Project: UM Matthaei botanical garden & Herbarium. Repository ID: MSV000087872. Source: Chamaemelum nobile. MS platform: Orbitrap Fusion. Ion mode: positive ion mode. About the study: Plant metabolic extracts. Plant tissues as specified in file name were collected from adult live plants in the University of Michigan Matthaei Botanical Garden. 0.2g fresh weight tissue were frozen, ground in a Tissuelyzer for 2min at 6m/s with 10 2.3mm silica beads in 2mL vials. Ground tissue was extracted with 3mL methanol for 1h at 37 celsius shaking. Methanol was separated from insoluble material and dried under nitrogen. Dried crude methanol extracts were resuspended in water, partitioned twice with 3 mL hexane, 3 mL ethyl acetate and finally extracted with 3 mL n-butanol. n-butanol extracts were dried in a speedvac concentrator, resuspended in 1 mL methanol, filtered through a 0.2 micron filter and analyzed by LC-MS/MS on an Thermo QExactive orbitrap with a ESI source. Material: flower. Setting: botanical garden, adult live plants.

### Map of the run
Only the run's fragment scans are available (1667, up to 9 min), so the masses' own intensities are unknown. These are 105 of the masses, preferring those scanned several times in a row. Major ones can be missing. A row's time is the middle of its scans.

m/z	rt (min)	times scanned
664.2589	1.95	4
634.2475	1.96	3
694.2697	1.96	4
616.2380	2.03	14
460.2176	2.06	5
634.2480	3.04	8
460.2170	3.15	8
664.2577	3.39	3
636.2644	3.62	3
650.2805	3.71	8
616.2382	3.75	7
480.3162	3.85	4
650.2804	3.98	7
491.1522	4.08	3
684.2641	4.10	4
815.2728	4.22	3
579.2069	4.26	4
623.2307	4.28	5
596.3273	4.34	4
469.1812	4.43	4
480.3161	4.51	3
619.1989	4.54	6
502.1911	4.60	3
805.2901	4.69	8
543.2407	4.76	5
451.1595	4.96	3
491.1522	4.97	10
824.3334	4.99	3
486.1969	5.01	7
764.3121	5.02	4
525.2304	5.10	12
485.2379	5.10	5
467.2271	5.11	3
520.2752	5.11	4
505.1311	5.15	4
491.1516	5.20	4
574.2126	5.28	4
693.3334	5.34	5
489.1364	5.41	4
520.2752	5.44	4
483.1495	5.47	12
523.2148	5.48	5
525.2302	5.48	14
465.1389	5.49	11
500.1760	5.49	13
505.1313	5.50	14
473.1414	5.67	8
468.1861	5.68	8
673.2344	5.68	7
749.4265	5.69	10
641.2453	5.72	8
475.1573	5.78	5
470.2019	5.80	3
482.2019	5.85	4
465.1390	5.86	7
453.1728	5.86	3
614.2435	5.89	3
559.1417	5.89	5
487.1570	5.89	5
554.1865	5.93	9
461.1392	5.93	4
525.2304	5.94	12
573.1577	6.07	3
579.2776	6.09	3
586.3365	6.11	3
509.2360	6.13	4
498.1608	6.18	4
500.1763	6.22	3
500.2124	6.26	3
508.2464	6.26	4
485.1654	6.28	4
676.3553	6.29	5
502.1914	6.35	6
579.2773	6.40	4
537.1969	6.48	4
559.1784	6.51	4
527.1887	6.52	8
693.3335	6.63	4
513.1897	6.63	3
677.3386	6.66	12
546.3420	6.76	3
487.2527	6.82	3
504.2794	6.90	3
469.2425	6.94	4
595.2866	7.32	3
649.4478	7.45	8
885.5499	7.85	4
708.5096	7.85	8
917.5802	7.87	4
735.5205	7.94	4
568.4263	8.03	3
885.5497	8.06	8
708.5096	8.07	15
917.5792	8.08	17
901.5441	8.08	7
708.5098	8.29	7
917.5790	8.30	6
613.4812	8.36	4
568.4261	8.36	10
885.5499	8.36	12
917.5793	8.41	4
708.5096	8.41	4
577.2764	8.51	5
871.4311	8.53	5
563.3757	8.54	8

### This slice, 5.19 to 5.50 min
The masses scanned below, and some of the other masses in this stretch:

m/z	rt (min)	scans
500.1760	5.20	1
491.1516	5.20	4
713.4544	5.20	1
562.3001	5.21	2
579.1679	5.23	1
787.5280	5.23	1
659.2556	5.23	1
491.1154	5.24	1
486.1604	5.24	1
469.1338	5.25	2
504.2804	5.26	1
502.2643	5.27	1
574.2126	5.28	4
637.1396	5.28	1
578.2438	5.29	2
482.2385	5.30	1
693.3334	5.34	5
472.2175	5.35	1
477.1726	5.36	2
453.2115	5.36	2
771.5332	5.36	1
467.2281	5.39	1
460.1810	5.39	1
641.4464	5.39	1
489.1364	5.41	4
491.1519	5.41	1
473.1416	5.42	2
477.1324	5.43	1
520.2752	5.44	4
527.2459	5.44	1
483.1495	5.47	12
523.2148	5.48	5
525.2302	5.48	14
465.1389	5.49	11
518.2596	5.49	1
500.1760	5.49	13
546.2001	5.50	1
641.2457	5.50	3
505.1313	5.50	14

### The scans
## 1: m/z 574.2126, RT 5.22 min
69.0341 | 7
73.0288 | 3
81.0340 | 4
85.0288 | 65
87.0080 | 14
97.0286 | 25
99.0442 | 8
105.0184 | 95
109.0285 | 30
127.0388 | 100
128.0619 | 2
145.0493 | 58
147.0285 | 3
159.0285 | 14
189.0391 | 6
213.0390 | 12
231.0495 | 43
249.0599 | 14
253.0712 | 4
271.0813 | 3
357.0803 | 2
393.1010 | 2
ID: Likely formula C25H32O14 ([M+NH4]+, ion C25H36NO14+). Estimated probability 0.99.
Fragment ions:
m/z 69.0341 C4H5O+
m/z 81.0340 C5H5O+
m/z 85.0288 C4H5O2+
m/z 87.0080 C3H3O3+
m/z 97.0286 C5H5O2+
m/z 99.0442 C5H7O2+
m/z 105.0184 C3H5O4+
m/z 109.0285 C6H5O2+
m/z 127.0388 C6H7O3+
m/z 145.0493 C6H9O4+
m/z 159.0285 C6H7O5+
m/z 189.0391 C7H9O6+
m/z 213.0390 C9H9O6+
m/z 231.0495 C9H11O7+
m/z 249.0599 C9H13O8+

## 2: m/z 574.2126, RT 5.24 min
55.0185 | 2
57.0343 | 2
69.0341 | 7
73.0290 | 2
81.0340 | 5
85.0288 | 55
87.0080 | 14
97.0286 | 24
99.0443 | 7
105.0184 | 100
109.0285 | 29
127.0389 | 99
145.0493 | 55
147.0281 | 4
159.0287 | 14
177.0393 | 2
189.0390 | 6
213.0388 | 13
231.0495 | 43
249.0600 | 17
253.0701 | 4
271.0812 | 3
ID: Likely formula C25H32O14 ([M+NH4]+, ion C25H36NO14+). Estimated probability 0.99.
Fragment ions:
m/z 69.0341 C4H5O+
m/z 81.0340 C5H5O+
m/z 85.0288 C4H5O2+
m/z 87.0080 C3H3O3+
m/z 97.0286 C5H5O2+
m/z 99.0443 C5H7O2+
m/z 105.0184 C3H5O4+
m/z 109.0285 C6H5O2+
m/z 127.0389 C6H7O3+
m/z 145.0493 C6H9O4+
m/z 159.0287 C6H7O5+
m/z 189.0390 C7H9O6+
m/z 213.0388 C9H9O6+
m/z 231.0495 C9H11O7+
m/z 249.0600 C9H13O8+
m/z 253.0701 C12H13O6+

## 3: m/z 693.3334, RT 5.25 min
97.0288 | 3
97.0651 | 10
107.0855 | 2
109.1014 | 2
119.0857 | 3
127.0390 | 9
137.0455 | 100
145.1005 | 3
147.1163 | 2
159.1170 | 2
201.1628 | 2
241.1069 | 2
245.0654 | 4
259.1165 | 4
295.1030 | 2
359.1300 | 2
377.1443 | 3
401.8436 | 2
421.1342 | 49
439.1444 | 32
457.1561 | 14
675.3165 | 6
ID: Low-mass fragments fit 127.0390 C6H7O3+, 97.0651 C6H9O+. No confident formula. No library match.

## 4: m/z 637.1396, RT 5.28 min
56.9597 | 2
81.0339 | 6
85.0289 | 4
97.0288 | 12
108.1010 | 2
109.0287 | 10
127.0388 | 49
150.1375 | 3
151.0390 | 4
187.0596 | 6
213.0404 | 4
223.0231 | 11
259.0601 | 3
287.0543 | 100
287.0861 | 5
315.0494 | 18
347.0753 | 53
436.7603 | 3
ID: Best ion formula, uncertain: C28H29O17+. Estimated probability 0.67.
Fragment ions:
m/z 81.0339 C5H5O+
m/z 97.0288 C5H5O2+
m/z 109.0287 C6H5O2+
m/z 127.0388 C6H7O3+
m/z 187.0596 C8H11O5+
m/z 213.0404 C9H9O6+
m/z 223.0231 C10H7O6+
m/z 287.0543 C15H11O6+
m/z 315.0494 C16H11O7+
m/z 347.0753 C17H15O8+

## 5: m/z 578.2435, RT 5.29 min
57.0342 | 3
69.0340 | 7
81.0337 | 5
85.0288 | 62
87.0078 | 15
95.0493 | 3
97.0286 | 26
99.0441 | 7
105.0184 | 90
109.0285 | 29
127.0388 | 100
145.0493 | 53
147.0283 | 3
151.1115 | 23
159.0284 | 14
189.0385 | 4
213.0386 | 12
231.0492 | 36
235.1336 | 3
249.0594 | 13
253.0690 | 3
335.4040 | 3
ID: Likely formula C25H36O14 ([M+NH4]+, ion C25H40NO14+). Estimated probability 0.99.
Fragment ions:
m/z 69.0340 C4H5O+
m/z 81.0337 C5H5O+
m/z 85.0288 C4H5O2+
m/z 87.0078 C3H3O3+
m/z 97.0286 C5H5O2+
m/z 99.0441 C5H7O2+
m/z 105.0184 C3H5O4+
m/z 109.0285 C6H5O2+
m/z 127.0388 C6H7O3+
m/z 145.0493 C6H9O4+
m/z 151.1115 C10H15O+
m/z 159.0284 C6H7O5+
m/z 213.0386 C9H9O6+
m/z 231.0492 C9H11O7+

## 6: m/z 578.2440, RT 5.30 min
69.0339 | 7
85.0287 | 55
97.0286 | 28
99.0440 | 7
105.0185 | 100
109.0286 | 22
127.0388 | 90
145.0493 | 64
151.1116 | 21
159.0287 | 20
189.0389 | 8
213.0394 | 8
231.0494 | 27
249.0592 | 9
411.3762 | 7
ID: Likely formula C25H36O14 ([M+NH4]+, ion C25H40NO14+). Estimated probability 0.99.
Fragment ions:
m/z 69.0339 C4H5O+
m/z 85.0287 C4H5O2+
m/z 97.0286 C5H5O2+
m/z 99.0440 C5H7O2+
m/z 105.0185 C3H5O4+
m/z 109.0286 C6H5O2+
m/z 127.0388 C6H7O3+
m/z 145.0493 C6H9O4+
m/z 151.1116 C10H15O+
m/z 159.0287 C6H7O5+
m/z 189.0389 C7H9O6+
m/z 213.0394 C9H9O6+
m/z 231.0494 C9H11O7+

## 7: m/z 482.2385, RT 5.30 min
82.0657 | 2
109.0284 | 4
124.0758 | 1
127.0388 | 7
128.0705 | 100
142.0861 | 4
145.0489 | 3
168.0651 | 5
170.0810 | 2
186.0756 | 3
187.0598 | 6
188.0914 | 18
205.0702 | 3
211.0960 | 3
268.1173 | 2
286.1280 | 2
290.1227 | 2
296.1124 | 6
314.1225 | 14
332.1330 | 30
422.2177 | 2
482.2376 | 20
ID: Best ion formula, uncertain: C24H36NO9+. Estimated probability 0.74.
Fragment ions:
m/z 127.0388 C6H7O3+
m/z 128.0705 C6H10NO2+
m/z 142.0861 C7H12NO2+
m/z 168.0651 C8H10NO3+
m/z 187.0598 C8H11O5+
m/z 188.0914 C8H14NO4+
m/z 296.1124 C14H18NO6+
m/z 314.1225 C14H20NO7+
m/z 332.1330 C14H22NO8+
m/z 482.2376 precursor

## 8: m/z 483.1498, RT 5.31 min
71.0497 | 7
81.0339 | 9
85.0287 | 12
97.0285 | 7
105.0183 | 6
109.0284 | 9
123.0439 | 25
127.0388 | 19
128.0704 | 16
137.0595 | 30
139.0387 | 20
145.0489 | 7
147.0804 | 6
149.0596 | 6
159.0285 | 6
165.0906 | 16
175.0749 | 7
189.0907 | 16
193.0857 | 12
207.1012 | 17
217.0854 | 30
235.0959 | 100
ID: Likely formula C22H26O12 ([M+H]+, ion C22H27O12+). Estimated probability 0.96.
Fragment ions:
m/z 71.0497 C4H7O+
m/z 81.0339 C5H5O+
m/z 85.0287 C4H5O2+
m/z 97.0285 C5H5O2+
m/z 105.0183 C3H5O4+
m/z 109.0284 C6H5O2+
m/z 123.0439 C7H7O2+
m/z 127.0388 C6H7O3+
m/z 137.0595 C8H9O2+
m/z 139.0387 C7H7O3+
m/z 145.0489 C6H9O4+
m/z 147.0804 C10H11O+
m/z 149.0596 C9H9O2+
m/z 159.0285 C6H7O5+
m/z 165.0906 C10H13O2+
m/z 175.0749 C11H11O2+
m/z 189.0907 C12H13O2+
m/z 193.0857 C11H13O3+
m/z 207.1012 C12H15O3+
m/z 217.0854 C13H13O3+
m/z 235.0959 C13H15O4+

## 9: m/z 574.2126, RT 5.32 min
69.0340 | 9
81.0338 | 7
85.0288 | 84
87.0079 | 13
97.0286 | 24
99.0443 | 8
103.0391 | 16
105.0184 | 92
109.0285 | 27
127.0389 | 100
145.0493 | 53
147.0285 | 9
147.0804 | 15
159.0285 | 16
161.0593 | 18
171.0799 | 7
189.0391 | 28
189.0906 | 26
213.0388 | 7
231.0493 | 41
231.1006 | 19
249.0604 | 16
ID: Likely formula C25H32O14 ([M+NH4]+, ion C25H36NO14+). Estimated probability 0.97.
Fragment ions:
m/z 69.0340 C4H5O+
m/z 81.0338 C5H5O+
m/z 85.0288 C4H5O2+
m/z 87.0079 C3H3O3+
m/z 97.0286 C5H5O2+
m/z 99.0443 C5H7O2+
m/z 103.0391 C4H7O3+
m/z 105.0184 C3H5O4+
m/z 109.0285 C6H5O2+
m/z 127.0389 C6H7O3+
m/z 145.0493 C6H9O4+
m/z 147.0285 C5H7O5+
m/z 147.0804 C10H11O+
m/z 159.0285 C6H7O5+
m/z 161.0593 C10H9O2+
m/z 171.0799 C12H11O+
m/z 189.0391 C7H9O6+
m/z 189.0906 C12H13O2+
m/z 213.0388 C9H9O6+
m/z 231.0493 C9H11O7+
m/z 231.1006 C14H15O3+
m/z 249.0604 C9H13O8+

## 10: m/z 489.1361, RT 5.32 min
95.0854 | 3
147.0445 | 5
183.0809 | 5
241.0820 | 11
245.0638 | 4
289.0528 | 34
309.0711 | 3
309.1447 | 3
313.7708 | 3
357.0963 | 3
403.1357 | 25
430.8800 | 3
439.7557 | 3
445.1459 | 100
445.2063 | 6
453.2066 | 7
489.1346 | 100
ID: Likely formula C22H26O11 ([M+Na]+, ion C22H26NaO11+). Estimated probability 0.96.
Fragment ions:
m/z 147.0445 C9H7O2+
m/z 183.0809 C13H11O+
m/z 289.0528 C9H14NaO9+
m/z 403.1357 C19H24NaO8+
m/z 445.1459 C21H26NaO9+
m/z 489.1346 precursor

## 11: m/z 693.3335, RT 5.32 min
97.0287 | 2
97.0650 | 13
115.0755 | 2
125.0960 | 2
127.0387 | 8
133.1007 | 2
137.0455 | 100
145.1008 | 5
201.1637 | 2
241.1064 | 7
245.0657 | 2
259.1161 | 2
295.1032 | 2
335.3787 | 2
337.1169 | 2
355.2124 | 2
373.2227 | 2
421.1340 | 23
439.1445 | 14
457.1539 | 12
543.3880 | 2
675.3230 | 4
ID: Formula candidates: C33H57O11S2+ 0.58. If right, neutral C33H56O11S2, [M+H]+. Assuming C33H57O11S2+: fragments: 675.3230 C33H55O10S2+, 457.1539 C21H29O9S+, 439.1445 C18H31O8S2+, 421.1340 C18H29O7S2+, 241.1064 C12H17O5+, 145.1008 C11H13+, 127.0387 C6H7O3+, 97.0650 C6H9O+. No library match.

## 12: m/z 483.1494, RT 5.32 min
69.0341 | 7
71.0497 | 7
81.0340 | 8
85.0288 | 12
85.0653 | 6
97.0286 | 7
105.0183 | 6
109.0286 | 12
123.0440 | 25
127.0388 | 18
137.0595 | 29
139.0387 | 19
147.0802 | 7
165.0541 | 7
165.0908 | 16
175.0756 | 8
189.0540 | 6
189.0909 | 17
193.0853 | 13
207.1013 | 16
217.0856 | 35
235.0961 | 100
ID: Likely formula C22H26O12 ([M+H]+, ion C22H27O12+). Estimated probability 0.97.
Fragment ions:
m/z 69.0341 C4H5O+
m/z 71.0497 C4H7O+
m/z 81.0340 C5H5O+
m/z 85.0288 C4H5O2+
m/z 85.0653 C5H9O+
m/z 97.0286 C5H5O2+
m/z 105.0183 C3H5O4+
m/z 109.0286 C6H5O2+
m/z 123.0440 C7H7O2+
m/z 127.0388 C6H7O3+
m/z 137.0595 C8H9O2+
m/z 139.0387 C7H7O3+
m/z 147.0802 C10H11O+
m/z 165.0541 C9H9O3+
m/z 165.0908 C10H13O2+
m/z 175.0756 C11H11O2+
m/z 189.0540 C11H9O3+
m/z 189.0909 C12H13O2+
m/z 193.0853 C11H13O3+
m/z 207.1013 C12H15O3+
m/z 217.0856 C13H13O3+
m/z 235.0961 C13H15O4+

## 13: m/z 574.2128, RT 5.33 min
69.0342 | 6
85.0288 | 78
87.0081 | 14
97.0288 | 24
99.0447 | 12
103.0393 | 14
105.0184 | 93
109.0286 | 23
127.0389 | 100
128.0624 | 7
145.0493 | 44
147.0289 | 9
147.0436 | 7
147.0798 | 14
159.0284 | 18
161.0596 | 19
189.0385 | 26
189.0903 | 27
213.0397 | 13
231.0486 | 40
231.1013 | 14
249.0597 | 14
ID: Likely formula C25H32O14 ([M+NH4]+, ion C25H36NO14+). Estimated probability 0.98.
Fragment ions:
m/z 69.0342 C4H5O+
m/z 85.0288 C4H5O2+
m/z 87.0081 C3H3O3+
m/z 97.0288 C5H5O2+
m/z 99.0447 C5H7O2+
m/z 103.0393 C4H7O3+
m/z 105.0184 C3H5O4+
m/z 109.0286 C6H5O2+
m/z 127.0389 C6H7O3+
m/z 145.0493 C6H9O4+
m/z 147.0289 C5H7O5+
m/z 147.0436 C9H7O2+
m/z 147.0798 C10H11O+
m/z 159.0284 C6H7O5+
m/z 161.0596 C10H9O2+
m/z 189.0903 C12H13O2+
m/z 213.0397 C9H9O6+
m/z 231.1013 C14H15O3+
m/z 249.0597 C9H13O8+

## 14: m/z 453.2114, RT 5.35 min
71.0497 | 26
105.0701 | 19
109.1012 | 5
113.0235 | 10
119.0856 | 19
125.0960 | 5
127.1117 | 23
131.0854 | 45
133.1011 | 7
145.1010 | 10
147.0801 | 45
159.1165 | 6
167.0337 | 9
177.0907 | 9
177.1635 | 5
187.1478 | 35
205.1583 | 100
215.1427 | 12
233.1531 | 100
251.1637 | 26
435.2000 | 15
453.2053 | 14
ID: Composition C23H33O9+; not identified further. Estimated probability 0.95.
Fragment ions:
m/z 71.0497 C4H7O+
m/z 105.0701 C8H9+
m/z 109.1012 C8H13+
m/z 113.0235 C5H5O3+
m/z 119.0856 C9H11+
m/z 125.0960 C8H13O+
m/z 127.1117 C8H15O+
m/z 131.0854 C10H11+
m/z 133.1011 C10H13+
m/z 145.1010 C11H13+
m/z 147.0801 C10H11O+
m/z 159.1165 C12H15+
m/z 167.0337 C8H7O4+
m/z 177.0907 C11H13O2+
m/z 177.1635 C13H21+
m/z 187.1478 C14H19+
m/z 205.1583 C14H21O+
m/z 215.1427 C15H19O+
m/z 233.1531 C15H21O2+
m/z 251.1637 C15H23O3+
m/z 435.2000 C23H31O8+

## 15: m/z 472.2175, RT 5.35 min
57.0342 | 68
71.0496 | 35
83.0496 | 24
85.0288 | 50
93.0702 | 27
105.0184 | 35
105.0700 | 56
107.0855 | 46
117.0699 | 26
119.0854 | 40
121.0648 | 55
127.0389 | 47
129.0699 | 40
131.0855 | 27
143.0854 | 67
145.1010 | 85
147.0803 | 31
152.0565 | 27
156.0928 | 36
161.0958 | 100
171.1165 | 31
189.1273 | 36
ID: Composition C22H34NO10+; not identified further. Estimated probability 0.99.
Fragment ions:
m/z 57.0342 C3H5O+
m/z 71.0496 C4H7O+
m/z 83.0496 C5H7O+
m/z 85.0288 C4H5O2+
m/z 93.0702 C7H9+
m/z 105.0184 C3H5O4+
m/z 105.0700 C8H9+
m/z 107.0855 C8H11+
m/z 117.0699 C9H9+
m/z 119.0854 C9H11+
m/z 121.0648 C8H9O+
m/z 127.0389 C6H7O3+
m/z 129.0699 C10H9+
m/z 131.0855 C10H11+
m/z 143.0854 C11H11+
m/z 145.1010 C11H13+
m/z 147.0803 C10H11O+
m/z 152.0565 C4H10NO5+
m/z 156.0928 C12H12+•
m/z 161.0958 C11H13O+
m/z 171.1165 C13H15+
m/z 189.1273 C13H17O+

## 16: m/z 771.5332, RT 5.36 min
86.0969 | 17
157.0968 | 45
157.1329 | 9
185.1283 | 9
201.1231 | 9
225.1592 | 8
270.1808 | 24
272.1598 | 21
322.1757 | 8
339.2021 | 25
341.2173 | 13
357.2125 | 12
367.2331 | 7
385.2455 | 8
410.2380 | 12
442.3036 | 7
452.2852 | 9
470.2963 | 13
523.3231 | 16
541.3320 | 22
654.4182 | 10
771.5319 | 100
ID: Low-mass fragments fit 86.0969 C5H12N+. No confident formula. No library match.

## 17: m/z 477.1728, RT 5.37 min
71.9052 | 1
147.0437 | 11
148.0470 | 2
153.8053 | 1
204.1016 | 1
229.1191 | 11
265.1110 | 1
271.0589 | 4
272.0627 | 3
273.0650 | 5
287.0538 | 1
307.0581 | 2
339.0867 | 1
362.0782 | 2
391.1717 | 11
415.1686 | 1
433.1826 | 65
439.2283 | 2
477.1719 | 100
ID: Likely formula C22H30O10 ([M+Na]+, ion C22H30NaO10+). Estimated probability 0.92.
Fragment ions:
m/z 147.0437 C9H7O2+
m/z 229.1191 C13H18NaO2+
m/z 271.0589 C13H12NaO5+
m/z 391.1717 C19H28NaO7+
m/z 433.1826 C21H30NaO8+
m/z 477.1719 precursor

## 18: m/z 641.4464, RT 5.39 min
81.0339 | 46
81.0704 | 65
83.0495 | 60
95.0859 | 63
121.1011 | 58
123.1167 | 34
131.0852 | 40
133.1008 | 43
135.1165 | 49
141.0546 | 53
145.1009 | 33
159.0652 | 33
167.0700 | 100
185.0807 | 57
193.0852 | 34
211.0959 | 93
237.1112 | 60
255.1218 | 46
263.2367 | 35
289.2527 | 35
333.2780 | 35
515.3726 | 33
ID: Formula candidates: C32H65O12+ 0.81. If right, neutral C32H64O12, [M+H]+. Assuming C32H65O12+: assigned ions: 333.2780 C22H37O2+, 289.2527 C20H33O+, 263.2367 C18H31O+, 255.1218 C13H19O5+, 237.1112 C13H17O4+, 211.0959 C11H15O4+, 193.0852 C11H13O3+, 185.0807 C9H13O4+, 167.0700 C9H11O3+, 159.0652 C7H11O4+, 145.1009 C11H13+, 141.0546 C7H9O3+, 135.1165 C10H15+, 133.1008 C10H13+, 131.0852 C10H11+, 123.1167 C9H15+, 121.1011 C9H13+, 95.0859 C7H11+, 83.0495 C5H7O+, 81.0704 C6H9+, 81.0339 C5H5O+. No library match.

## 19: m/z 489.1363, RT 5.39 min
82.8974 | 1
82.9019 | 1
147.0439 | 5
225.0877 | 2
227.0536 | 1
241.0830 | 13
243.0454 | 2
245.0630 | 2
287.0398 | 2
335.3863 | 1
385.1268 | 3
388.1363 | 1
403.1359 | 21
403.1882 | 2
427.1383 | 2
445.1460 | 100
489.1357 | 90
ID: Likely formula C22H26O11 ([M+Na]+, ion C22H26NaO11+). Estimated probability 0.98.
Fragment ions:
m/z 147.0439 C9H7O2+
m/z 241.0830 C13H14NaO3+
m/z 403.1359 C19H24NaO8+
m/z 445.1460 C21H26NaO9+
m/z 489.1357 precursor

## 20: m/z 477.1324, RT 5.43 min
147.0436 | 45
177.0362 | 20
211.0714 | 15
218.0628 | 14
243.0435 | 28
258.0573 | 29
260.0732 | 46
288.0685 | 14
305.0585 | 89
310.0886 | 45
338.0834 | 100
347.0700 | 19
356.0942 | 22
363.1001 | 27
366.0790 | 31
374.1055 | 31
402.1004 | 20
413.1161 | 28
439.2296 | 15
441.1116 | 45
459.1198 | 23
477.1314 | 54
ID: Losses from the precursor: 2 H2O to 441.1116, CH2O2 + H2O to 413.1161, C2H5NO2 to 402.1004. Formula candidates: C22H25N2O8S+ 0.50. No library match.

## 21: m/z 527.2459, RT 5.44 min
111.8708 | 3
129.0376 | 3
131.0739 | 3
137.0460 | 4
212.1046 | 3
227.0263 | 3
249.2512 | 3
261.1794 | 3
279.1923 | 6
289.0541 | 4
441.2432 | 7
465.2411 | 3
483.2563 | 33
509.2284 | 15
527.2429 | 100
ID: Losses from the precursor: CO2 to 483.2563. Low-mass fragments fit 137.0460 C5H5N4O+. No confident formula. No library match.

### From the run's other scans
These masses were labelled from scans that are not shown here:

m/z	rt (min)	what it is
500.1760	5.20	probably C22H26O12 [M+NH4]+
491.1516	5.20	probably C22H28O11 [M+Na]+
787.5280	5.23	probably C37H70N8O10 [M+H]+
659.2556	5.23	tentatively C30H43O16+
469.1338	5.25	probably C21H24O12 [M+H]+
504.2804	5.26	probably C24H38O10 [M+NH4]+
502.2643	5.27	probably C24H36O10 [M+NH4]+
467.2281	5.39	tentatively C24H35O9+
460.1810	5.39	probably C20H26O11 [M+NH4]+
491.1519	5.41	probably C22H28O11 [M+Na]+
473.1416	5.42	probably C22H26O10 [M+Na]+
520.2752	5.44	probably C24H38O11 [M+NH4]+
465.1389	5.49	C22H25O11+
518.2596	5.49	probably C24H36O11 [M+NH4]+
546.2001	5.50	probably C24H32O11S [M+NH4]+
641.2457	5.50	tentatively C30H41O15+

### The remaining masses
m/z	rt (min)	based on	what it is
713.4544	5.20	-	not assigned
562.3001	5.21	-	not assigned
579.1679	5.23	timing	probably [M+Na]+ of the molecule that gives 574.2126 (C25H32O14)
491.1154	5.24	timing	probably [M+Na]+ of the molecule that gives 469.1338 (C21H24O12)
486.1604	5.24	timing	probably [M+NH4]+ of the molecule that gives 469.1338 (C21H24O12)
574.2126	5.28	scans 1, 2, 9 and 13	probably C25H32O14 [M+NH4]+
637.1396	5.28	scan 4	tentatively C28H29O17+
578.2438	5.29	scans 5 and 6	probably C25H36O14 [M+NH4]+
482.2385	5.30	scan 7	tentatively C24H36NO9+
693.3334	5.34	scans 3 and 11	not assigned
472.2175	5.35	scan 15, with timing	probably [M+NH4]+ of the molecule that gives 477.1726 (C22H30O10)
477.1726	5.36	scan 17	probably C22H30O10 [M+Na]+
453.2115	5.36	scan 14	C23H33O9+
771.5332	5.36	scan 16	not assigned
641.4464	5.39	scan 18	not assigned
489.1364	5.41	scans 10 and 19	probably C22H26O11 [M+Na]+
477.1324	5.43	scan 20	not assigned
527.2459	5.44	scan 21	not assigned
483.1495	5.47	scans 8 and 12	probably C22H26O12 [M+H]+
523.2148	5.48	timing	probably [M+Na]+ of the molecule that gives 518.2596 (C24H36O11)
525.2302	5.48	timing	probably [M+Na]+ of the molecule that gives 520.2752 (C24H38O11)
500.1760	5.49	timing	probably [M+NH4]+ of the molecule that gives 483.1495 (C22H26O12)
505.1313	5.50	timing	probably [M+Na]+ of the molecule that gives 483.1495 (C22H26O12)

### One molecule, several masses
- At 5.25 min, 3 masses probably come from one molecule, C21H24O12: 469.1338 [M+H]+, 491.1154 [M+Na]+ and 486.1604 [M+NH4]+.
- At 5.28 min, 2 masses probably come from one molecule, C25H32O14: 574.2126 [M+NH4]+ and 579.1679 [M+Na]+.
- At 5.36 min, 2 masses probably come from one molecule, C22H30O10: 477.1726 [M+Na]+ and 472.2175 [M+NH4]+.
- At 5.44 min, 2 masses probably come from one molecule, C24H38O11: 520.2752 [M+NH4]+ and 525.2302 [M+Na]+.
- At 5.47 min, 3 masses probably come from one molecule, C22H26O12: 483.1495 [M+H]+, 505.1313 [M+Na]+ and 500.1760 [M+NH4]+.
- At 5.49 min, 2 masses probably come from one molecule, C24H36O11: 518.2596 [M+NH4]+ and 523.2148 [M+Na]+.